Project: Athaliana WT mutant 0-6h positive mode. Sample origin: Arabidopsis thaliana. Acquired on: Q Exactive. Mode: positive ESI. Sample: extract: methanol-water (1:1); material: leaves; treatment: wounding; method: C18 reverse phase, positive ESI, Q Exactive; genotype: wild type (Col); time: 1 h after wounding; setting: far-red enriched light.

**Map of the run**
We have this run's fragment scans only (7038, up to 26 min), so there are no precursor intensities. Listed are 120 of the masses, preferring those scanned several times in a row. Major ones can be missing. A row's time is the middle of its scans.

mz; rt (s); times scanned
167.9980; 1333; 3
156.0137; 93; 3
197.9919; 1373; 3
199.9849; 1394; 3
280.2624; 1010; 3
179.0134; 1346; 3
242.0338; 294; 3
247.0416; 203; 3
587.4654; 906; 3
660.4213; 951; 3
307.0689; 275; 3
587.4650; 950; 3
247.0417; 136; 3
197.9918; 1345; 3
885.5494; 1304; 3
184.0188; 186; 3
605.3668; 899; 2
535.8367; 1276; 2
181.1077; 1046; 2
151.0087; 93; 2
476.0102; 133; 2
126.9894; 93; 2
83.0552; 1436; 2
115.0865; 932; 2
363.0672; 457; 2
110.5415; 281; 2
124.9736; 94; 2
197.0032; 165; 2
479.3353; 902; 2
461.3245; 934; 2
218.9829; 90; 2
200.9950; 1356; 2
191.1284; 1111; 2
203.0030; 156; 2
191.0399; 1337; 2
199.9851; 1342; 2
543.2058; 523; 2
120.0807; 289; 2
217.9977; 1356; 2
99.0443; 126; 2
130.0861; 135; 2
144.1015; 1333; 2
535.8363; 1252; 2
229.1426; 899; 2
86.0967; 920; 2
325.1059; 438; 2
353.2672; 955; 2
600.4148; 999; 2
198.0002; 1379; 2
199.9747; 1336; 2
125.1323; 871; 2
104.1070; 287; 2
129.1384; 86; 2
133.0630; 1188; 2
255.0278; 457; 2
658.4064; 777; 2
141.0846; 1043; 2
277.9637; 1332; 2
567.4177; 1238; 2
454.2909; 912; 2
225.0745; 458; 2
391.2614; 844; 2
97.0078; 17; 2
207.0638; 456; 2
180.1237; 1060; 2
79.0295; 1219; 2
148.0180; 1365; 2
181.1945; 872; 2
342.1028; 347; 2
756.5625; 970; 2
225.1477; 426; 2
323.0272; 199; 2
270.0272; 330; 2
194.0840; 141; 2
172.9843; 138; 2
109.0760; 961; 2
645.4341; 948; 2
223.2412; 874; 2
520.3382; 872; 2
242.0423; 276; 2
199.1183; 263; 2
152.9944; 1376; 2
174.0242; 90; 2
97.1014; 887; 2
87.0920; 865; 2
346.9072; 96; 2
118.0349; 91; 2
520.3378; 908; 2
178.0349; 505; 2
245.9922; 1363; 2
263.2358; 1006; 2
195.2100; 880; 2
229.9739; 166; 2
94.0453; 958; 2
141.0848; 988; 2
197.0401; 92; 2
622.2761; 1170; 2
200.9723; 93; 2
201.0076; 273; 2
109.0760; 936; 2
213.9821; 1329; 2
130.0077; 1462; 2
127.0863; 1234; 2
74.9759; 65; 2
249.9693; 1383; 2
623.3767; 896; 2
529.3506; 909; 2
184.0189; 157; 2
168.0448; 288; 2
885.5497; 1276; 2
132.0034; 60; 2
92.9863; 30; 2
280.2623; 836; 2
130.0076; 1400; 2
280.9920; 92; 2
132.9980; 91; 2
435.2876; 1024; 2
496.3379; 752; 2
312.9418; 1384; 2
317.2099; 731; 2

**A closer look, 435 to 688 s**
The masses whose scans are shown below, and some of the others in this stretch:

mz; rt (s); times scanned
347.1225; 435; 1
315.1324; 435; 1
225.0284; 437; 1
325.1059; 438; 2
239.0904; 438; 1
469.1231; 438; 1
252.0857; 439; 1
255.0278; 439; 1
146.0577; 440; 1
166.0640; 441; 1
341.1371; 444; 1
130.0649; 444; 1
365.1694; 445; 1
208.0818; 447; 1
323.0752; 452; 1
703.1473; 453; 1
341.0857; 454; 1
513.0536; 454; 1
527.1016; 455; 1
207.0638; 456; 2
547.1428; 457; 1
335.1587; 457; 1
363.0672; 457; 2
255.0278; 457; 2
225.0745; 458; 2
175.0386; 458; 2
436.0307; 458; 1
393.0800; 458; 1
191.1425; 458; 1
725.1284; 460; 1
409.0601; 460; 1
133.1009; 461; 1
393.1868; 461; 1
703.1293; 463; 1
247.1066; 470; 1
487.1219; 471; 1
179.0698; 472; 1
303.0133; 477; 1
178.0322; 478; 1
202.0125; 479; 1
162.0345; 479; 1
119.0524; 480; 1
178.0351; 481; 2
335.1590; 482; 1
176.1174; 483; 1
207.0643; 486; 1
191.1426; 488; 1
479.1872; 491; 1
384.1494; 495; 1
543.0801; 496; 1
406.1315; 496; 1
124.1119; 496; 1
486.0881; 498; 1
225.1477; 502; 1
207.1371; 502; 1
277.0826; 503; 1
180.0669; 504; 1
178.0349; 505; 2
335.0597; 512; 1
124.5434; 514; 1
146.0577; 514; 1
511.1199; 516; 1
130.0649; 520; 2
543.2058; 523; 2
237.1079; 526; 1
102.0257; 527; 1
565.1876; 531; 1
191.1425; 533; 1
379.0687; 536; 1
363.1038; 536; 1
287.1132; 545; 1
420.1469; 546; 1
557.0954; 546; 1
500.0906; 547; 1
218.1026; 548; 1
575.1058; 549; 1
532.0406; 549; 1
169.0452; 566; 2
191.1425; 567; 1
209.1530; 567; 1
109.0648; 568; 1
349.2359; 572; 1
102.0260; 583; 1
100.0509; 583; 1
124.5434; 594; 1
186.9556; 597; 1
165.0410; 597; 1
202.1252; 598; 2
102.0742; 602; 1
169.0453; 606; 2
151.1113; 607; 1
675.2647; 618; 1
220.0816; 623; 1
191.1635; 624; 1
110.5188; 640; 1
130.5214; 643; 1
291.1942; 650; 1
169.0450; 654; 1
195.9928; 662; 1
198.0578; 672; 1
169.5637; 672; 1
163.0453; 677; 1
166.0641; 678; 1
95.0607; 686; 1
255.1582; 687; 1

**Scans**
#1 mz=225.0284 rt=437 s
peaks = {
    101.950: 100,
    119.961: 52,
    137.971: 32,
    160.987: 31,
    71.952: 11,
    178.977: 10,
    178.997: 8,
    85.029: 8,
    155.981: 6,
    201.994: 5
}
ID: Likely inorganic or metal-containing ion.

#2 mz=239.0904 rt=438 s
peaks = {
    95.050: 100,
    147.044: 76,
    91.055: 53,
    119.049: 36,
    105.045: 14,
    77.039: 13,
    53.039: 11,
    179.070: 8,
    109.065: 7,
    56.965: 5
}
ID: C12H15O5+; most likely C12H14O5 as [M+H]+. No structure assigned.
Fragment ions: 53.039: C4H5+ loss of C8H10O5; 77.039: C6H5+ loss of C6H10O5; 91.055: C7H7+ loss of C5H8O5; 95.050: C6H7O+ loss of C6H8O4; 109.065: C7H9O+ loss of C5H6O4; 119.049: C8H7O+ loss of C4H8O4; 147.044: C9H7O2+ loss of C3H8O3; 179.070: C10H11O3+ loss of C2H4O2
Possible structures for C12H14O5 [M+H]+ (probability): 5% C=C1C(=C)C2OC1C(C(=O)OC)C2C(=O)OC; 3% dimethyl 2-benzyl-2-hydroxypropanedioate, COC(=O)C(O)(Cc1ccccc1)C(=O)OC; 3% COC(=O)C1C2C=CC(C2C=O)C1C(=O)OC; 89% other

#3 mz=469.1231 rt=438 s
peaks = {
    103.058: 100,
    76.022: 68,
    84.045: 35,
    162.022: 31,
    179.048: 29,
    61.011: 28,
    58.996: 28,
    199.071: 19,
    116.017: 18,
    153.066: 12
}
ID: Tentative composition C16H29N4O6S3+.
Fragment ions: 58.996: C2H3S+; 61.011: C2H5S+; 76.022: C2H6NS+; 84.045: C4H6NO+; 103.058: C5H11S+; 116.017: C4H6NOS+; 153.066: C7H9N2O2+; 162.022: C5H8NO3S+; 199.071: C8H11N2O4+

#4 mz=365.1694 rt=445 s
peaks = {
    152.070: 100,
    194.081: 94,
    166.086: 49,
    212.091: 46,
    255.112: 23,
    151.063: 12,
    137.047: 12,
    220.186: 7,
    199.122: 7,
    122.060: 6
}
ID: Tentative formulas, best first: C18H25N2O6+ 0.55. Top candidate: [M+H]+ of C18H24N2O6. Assuming C18H25N2O6+: peaks explained: 255.112 C15H15N2O2+, 212.091 C10H14NO4+, 199.122 C13H15N2+, 194.081 C10H12NO3+, 166.086 C9H12NO2+, 152.070 C8H10NO2+, 122.060 C7H8NO+.

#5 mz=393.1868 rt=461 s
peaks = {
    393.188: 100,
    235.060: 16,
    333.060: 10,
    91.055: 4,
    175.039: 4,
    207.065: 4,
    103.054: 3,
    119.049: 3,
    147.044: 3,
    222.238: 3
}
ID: By mass alone: 103.054 C8H7+, 91.055 C7H7+.

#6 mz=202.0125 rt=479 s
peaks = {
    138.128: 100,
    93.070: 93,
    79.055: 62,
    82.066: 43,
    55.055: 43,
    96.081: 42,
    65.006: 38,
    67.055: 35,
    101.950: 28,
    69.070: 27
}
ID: Unassigned.

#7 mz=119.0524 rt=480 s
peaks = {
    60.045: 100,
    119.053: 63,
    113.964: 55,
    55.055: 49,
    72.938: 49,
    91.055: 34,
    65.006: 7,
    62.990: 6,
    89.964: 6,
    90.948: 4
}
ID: Tentative composition C5H11OS+. Possibly formed in the source. Much of the strong signal is not assigned to this ion.

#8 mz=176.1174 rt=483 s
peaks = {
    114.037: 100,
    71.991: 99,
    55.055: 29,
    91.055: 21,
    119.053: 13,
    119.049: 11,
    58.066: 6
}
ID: By mass alone: 91.055 C7H7+, 58.066 C3H8N+, 55.055 C4H7+.

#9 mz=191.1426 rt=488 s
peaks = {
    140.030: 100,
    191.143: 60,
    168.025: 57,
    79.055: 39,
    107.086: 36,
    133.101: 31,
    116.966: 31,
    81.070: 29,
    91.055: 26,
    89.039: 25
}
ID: The ion is C13H19O+.
Fragment ions: 79.055: C6H7+ loss of C7H12O; 81.070: C6H9+ loss of C7H10O; 89.039: C7H5+ loss of C6H14O; 91.055: C7H7+ loss of C6H12O; 107.086: C8H11+ loss of C5H8O; 133.101: C10H13+ loss of C3H6O; 191.143: C13H19O+ precursor

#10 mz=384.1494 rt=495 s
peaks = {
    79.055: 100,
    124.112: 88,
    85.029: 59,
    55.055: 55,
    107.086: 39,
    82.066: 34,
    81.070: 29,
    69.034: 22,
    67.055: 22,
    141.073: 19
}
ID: C15H30NO6S2+; most likely C15H29NO6S2 as [M+H]+. No structure assigned.
Fragment ions: 55.055: C4H7+; 67.055: C5H7+; 69.034: C4H5O+; 79.055: C6H7+; 81.070: C6H9+; 82.066: C5H8N+; 85.029: C4H5O2+; 107.086: C8H11+; 124.112: C8H14N+; 141.073: C8H13S+
Possible structures for C15H29NO6S2 [M+H]+ (probability): 40% CSCCCCCCCC(=NO)SC1OC(CO)C(O)C(O)C1O; 60% other

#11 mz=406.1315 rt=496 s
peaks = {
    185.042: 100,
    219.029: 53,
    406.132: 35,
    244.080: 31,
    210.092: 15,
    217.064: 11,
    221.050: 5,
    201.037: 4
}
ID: Comes out with scan 10, and the two masses fit one molecule, C15H29NO6S2, as [M+H]+ there and [M+Na]+ here. So this ion is probably C15H29NNaO6S2+.
Possible structures for C15H29NO6S2 [M+Na]+ (probability): 52% CSCCCCCCCC(=NO)SC1OC(CO)C(O)C(O)C1O; 48% other

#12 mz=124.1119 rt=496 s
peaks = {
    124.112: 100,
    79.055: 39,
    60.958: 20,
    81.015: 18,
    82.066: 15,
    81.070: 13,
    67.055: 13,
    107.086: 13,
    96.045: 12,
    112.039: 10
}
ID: The ion is C8H14N+.
Fragment ions: 67.055: C5H7+ loss of C3H7N; 79.055: C6H7+ loss of C2H7N; 81.070: C6H9+ loss of C2H5N; 82.066: C5H8N+ loss of C3H6; 107.086: C8H11+ loss of NH3; 124.112: C8H14N+ precursor

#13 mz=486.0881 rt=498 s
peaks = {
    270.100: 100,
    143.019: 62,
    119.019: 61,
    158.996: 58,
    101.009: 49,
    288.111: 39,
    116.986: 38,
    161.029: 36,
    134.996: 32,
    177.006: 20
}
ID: Unknown.

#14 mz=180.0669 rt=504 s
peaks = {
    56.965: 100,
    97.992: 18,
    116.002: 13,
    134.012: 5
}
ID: Likely calcium adduct ion: CaC6H15NONa+.

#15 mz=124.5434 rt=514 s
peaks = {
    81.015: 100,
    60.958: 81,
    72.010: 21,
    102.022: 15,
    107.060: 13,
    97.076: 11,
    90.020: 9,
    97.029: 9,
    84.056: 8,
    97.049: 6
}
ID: No confident match or formula.

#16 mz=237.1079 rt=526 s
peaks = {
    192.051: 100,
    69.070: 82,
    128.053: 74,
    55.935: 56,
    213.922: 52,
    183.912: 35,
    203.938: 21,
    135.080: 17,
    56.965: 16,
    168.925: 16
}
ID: Tentative formulas, best first: C9H21N2OS2+ 0.08. Neutral losses: C2H7N to 192.051. By mass alone: 69.070 C5H9+.

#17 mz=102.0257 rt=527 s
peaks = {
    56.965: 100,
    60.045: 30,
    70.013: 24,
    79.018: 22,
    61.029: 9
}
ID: Not annotated.

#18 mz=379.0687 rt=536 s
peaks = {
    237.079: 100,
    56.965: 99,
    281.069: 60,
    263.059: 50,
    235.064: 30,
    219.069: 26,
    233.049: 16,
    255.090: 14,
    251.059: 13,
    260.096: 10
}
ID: Likely calcium adduct ion: CaC16H19O8+.

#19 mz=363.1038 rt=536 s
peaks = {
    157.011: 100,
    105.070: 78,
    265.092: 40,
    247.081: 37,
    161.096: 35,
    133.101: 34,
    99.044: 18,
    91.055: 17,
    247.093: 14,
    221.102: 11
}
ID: Tentative formulas, best first: C16H20NaO8+ 0.31. By mass alone: 133.101 C10H13+, 105.070 C8H9+, 99.044 C5H7O2+, 91.055 C7H7+.

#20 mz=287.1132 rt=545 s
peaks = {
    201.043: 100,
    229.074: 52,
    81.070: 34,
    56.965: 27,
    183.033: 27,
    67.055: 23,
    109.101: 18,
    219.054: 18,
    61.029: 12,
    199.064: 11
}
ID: Tentative composition C14H15N4O3+.
Fragment ions: 61.029: C2H5O2+; 67.055: C5H7+; 81.070: C6H9+; 199.064: C12H9NO2+•; 201.043: C11H7NO3+•; 229.074: C13H11NO3+•

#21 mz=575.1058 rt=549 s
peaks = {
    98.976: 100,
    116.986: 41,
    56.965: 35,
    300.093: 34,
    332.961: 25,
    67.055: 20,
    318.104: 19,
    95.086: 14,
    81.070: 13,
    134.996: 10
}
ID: By mass alone: 95.086 C7H11+, 81.070 C6H9+, 67.055 C5H7+.

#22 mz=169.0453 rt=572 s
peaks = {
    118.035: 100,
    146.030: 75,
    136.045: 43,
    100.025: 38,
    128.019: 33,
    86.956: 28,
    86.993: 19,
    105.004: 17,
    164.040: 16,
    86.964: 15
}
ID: Likely magnesium adduct ion: MgC5H9N2O3+. A better scan would help confirm this.

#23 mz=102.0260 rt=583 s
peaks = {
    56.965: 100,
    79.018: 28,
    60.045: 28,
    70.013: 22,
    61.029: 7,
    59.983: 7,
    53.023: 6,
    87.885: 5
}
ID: Unassigned.

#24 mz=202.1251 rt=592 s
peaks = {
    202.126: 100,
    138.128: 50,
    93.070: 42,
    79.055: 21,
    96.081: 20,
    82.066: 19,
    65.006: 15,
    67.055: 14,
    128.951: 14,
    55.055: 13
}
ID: Tentatively 9-methanesulfinylnonanenitrile, C[S+]([O-])CCCCCCCCC#N (C10H19NOS, [M+H]+).
Fragment ions: 55.055: C4H7+ loss of C6H13NOS; 65.006: CH5OS+ loss of C9H15N; 67.055: C5H7+ loss of C5H13NOS; 79.055: C6H7+; 82.066: C5H8N+ loss of C5H12OS; 93.070: C7H9+; 96.081: C6H10N+ loss of C4H10OS; 138.128: C9H16N+ loss of CH4OS; 202.126: C10H20NOS+ precursor
Possible structures for C10H19NOS [M+H]+ (probability): 66% 9-methanesulfinylnonanenitrile, C[S+]([O-])CCCCCCCCC#N; 34% other

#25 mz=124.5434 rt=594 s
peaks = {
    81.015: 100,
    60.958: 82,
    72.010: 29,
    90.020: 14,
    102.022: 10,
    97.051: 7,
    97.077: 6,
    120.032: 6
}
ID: No confident match or formula.

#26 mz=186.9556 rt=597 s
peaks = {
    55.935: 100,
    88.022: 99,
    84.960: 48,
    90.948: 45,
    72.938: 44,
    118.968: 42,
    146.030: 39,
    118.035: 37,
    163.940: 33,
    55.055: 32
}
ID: Likely inorganic or metal-containing ion.

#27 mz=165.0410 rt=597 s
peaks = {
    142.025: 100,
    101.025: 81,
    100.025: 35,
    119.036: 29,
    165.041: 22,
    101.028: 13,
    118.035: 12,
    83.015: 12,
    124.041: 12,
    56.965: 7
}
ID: Neutral losses: CH2O2 to 119.036, CH2O2 + H2O to 101.025.

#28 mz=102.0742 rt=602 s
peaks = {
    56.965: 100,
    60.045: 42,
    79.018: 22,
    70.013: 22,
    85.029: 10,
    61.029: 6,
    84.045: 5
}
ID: Unassigned.

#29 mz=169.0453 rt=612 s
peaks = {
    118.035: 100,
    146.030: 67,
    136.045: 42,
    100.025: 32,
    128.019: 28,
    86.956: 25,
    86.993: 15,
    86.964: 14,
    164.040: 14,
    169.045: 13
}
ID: No confident match or formula.

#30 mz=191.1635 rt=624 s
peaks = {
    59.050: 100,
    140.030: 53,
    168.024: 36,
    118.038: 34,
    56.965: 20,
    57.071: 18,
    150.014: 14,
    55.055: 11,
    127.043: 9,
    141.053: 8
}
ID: C10H23O3+; most likely C10H22O3 as [M+H]+. No structure assigned. Much of the strong signal is not assigned to this ion.

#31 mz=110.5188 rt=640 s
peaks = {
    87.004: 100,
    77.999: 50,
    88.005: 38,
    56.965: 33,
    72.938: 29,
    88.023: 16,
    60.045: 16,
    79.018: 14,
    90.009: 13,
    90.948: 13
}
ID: Unassigned.

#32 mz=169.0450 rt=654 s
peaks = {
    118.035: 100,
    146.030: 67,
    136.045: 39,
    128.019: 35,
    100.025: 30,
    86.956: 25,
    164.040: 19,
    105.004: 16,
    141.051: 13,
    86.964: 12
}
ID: Neutral losses: CO to 141.051.

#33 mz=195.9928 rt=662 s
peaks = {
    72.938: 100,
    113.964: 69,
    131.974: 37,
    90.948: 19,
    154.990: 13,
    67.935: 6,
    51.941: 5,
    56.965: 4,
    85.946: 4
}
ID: Likely inorganic or metal-containing ion.

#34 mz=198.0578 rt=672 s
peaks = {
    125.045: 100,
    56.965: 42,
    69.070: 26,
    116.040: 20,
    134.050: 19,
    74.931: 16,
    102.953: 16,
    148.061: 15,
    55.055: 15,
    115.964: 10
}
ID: By mass alone: 69.070 C5H9+, 55.055 C4H7+.

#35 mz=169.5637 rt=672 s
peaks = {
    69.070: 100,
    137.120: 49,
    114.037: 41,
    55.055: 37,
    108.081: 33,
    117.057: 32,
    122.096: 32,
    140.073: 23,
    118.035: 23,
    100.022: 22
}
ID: Not annotated.

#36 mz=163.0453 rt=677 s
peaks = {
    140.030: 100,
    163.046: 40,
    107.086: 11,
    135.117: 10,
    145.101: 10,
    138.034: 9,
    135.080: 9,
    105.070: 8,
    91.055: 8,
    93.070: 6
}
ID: By mass alone: 91.055 C7H7+.

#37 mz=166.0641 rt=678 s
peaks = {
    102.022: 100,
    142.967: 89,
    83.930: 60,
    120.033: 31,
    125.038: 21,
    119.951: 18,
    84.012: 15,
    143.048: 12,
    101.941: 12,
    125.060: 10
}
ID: Unknown.

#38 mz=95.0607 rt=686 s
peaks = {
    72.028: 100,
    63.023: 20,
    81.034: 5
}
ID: By mass alone: 63.023 C5H3+.

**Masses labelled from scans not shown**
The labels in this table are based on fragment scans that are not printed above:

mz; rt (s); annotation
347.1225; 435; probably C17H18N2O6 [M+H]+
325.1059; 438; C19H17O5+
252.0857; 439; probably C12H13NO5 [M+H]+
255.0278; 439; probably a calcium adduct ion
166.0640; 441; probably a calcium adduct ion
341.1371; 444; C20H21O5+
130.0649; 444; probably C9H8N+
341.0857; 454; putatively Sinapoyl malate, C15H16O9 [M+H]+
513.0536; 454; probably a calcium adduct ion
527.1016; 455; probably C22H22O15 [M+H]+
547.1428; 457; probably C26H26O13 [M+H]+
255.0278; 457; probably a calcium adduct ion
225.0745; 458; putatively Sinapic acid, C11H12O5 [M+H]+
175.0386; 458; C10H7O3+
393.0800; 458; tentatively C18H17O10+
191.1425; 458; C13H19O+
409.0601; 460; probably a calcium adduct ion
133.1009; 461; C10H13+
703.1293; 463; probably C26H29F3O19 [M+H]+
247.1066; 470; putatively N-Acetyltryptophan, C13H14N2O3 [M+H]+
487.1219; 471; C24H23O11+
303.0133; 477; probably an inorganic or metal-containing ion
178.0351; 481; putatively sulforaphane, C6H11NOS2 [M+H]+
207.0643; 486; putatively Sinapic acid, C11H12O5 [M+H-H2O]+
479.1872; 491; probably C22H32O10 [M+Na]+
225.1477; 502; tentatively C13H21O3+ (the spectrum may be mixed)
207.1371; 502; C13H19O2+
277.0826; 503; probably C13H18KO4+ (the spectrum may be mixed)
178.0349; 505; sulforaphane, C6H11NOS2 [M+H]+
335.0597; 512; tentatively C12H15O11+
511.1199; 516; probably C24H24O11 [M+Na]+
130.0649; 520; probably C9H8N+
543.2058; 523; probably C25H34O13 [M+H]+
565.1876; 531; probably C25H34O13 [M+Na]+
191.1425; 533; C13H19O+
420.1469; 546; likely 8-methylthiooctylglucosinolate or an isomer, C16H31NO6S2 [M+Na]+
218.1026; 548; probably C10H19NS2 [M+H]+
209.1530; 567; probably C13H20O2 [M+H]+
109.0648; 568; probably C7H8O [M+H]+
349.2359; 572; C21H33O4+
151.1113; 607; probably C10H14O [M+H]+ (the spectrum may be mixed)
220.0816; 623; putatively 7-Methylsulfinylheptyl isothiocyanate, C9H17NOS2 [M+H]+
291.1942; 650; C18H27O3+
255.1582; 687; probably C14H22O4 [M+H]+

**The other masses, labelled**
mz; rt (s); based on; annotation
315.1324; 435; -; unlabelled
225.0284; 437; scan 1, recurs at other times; probably an inorganic or metal-containing ion (perhaps background, or a peak's tail)
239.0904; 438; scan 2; probably C12H14O5 [M+H]+
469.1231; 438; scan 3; tentatively C16H29N4O6S3+
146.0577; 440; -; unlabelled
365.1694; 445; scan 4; unlabelled
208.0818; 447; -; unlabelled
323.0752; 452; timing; probably [M+H-H2O]+ of the molecule that gives 341.0857 (putatively Sinapoyl malate)
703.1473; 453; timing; probably [2M+Na]+ of the molecule that gives 341.0857 (putatively Sinapoyl malate)
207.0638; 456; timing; probably [M+H-H2O]+ of the molecule that gives 225.0745 (putatively Sinapic acid)
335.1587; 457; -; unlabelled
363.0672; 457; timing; probably [M+Na]+ of the molecule that gives 341.0857 (putatively Sinapoyl malate)
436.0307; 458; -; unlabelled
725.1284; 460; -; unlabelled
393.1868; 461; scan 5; unlabelled
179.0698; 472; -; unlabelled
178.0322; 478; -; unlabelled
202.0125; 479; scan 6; unlabelled
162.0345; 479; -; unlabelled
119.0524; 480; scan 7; tentatively C5H11OS+ (the spectrum may be mixed)
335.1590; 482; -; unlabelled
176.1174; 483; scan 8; unlabelled
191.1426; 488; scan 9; C13H19O+
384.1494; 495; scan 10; probably C15H29NO6S2 [M+H]+
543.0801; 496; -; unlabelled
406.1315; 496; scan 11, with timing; probably [M+Na]+ of the molecule that gives 384.1494 (C15H29NO6S2)
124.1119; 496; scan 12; C8H14N+
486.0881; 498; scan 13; unlabelled
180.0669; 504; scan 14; probably a calcium adduct ion
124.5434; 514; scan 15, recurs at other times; unlabelled (perhaps background, or a peak's tail)
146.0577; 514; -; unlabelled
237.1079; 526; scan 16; unlabelled
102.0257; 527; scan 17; unlabelled
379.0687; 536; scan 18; probably a calcium adduct ion
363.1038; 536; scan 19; unlabelled
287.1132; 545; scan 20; tentatively C14H15N4O3+
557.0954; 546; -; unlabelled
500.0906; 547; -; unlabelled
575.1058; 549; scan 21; unlabelled
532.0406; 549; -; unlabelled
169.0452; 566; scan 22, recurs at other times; probably a magnesium adduct ion (perhaps background, or a peak's tail)
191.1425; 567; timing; probably [M+H-H2O]+ of the molecule that gives 209.1530 (C13H20O2)
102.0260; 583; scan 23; unlabelled
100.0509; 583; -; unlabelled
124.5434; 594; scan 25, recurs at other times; unlabelled (perhaps background, or a peak's tail)
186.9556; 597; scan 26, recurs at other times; probably an inorganic or metal-containing ion (perhaps background, or a peak's tail)
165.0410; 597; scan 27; unlabelled
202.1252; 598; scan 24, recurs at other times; tentatively 9-methanesulfinylnonanenitrile, C10H19NOS [M+H]+ (perhaps background, or a peak's tail)
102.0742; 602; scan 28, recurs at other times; unlabelled (perhaps background, or a peak's tail)
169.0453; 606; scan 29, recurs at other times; unlabelled (perhaps background, or a peak's tail)
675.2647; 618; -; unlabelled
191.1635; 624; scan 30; probably C10H22O3 [M+H]+ (the spectrum may be mixed)
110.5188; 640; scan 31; unlabelled
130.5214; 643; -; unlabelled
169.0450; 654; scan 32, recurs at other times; unlabelled (perhaps background, or a peak's tail)
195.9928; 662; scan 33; probably an inorganic or metal-containing ion
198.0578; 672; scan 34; unlabelled
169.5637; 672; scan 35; unlabelled
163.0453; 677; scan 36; unlabelled
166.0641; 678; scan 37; unlabelled
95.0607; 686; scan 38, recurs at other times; unlabelled (perhaps background, or a peak's tail)

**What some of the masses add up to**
- At 454 s, 4 masses probably come from one molecule, putatively Sinapoyl malate (C15H16O9): 341.0857 [M+H]+, 363.0672 [M+Na]+, 323.0752 [M+H-H2O]+ and 703.1473 [2M+Na]+.
- At 458 s, 2 masses probably come from one molecule, putatively Sinapic acid (C11H12O5): 225.0745 [M+H]+ and 207.0638 [M+H-H2O]+.
- At 495 s, 2 masses probably come from one molecule, C15H29NO6S2: 384.1494 [M+H]+ and 406.1315 [M+Na]+.
- At 567 s, 2 masses probably come from one molecule, C13H20O2: 209.1530 [M+H]+ and 191.1425 [M+H-H2O]+.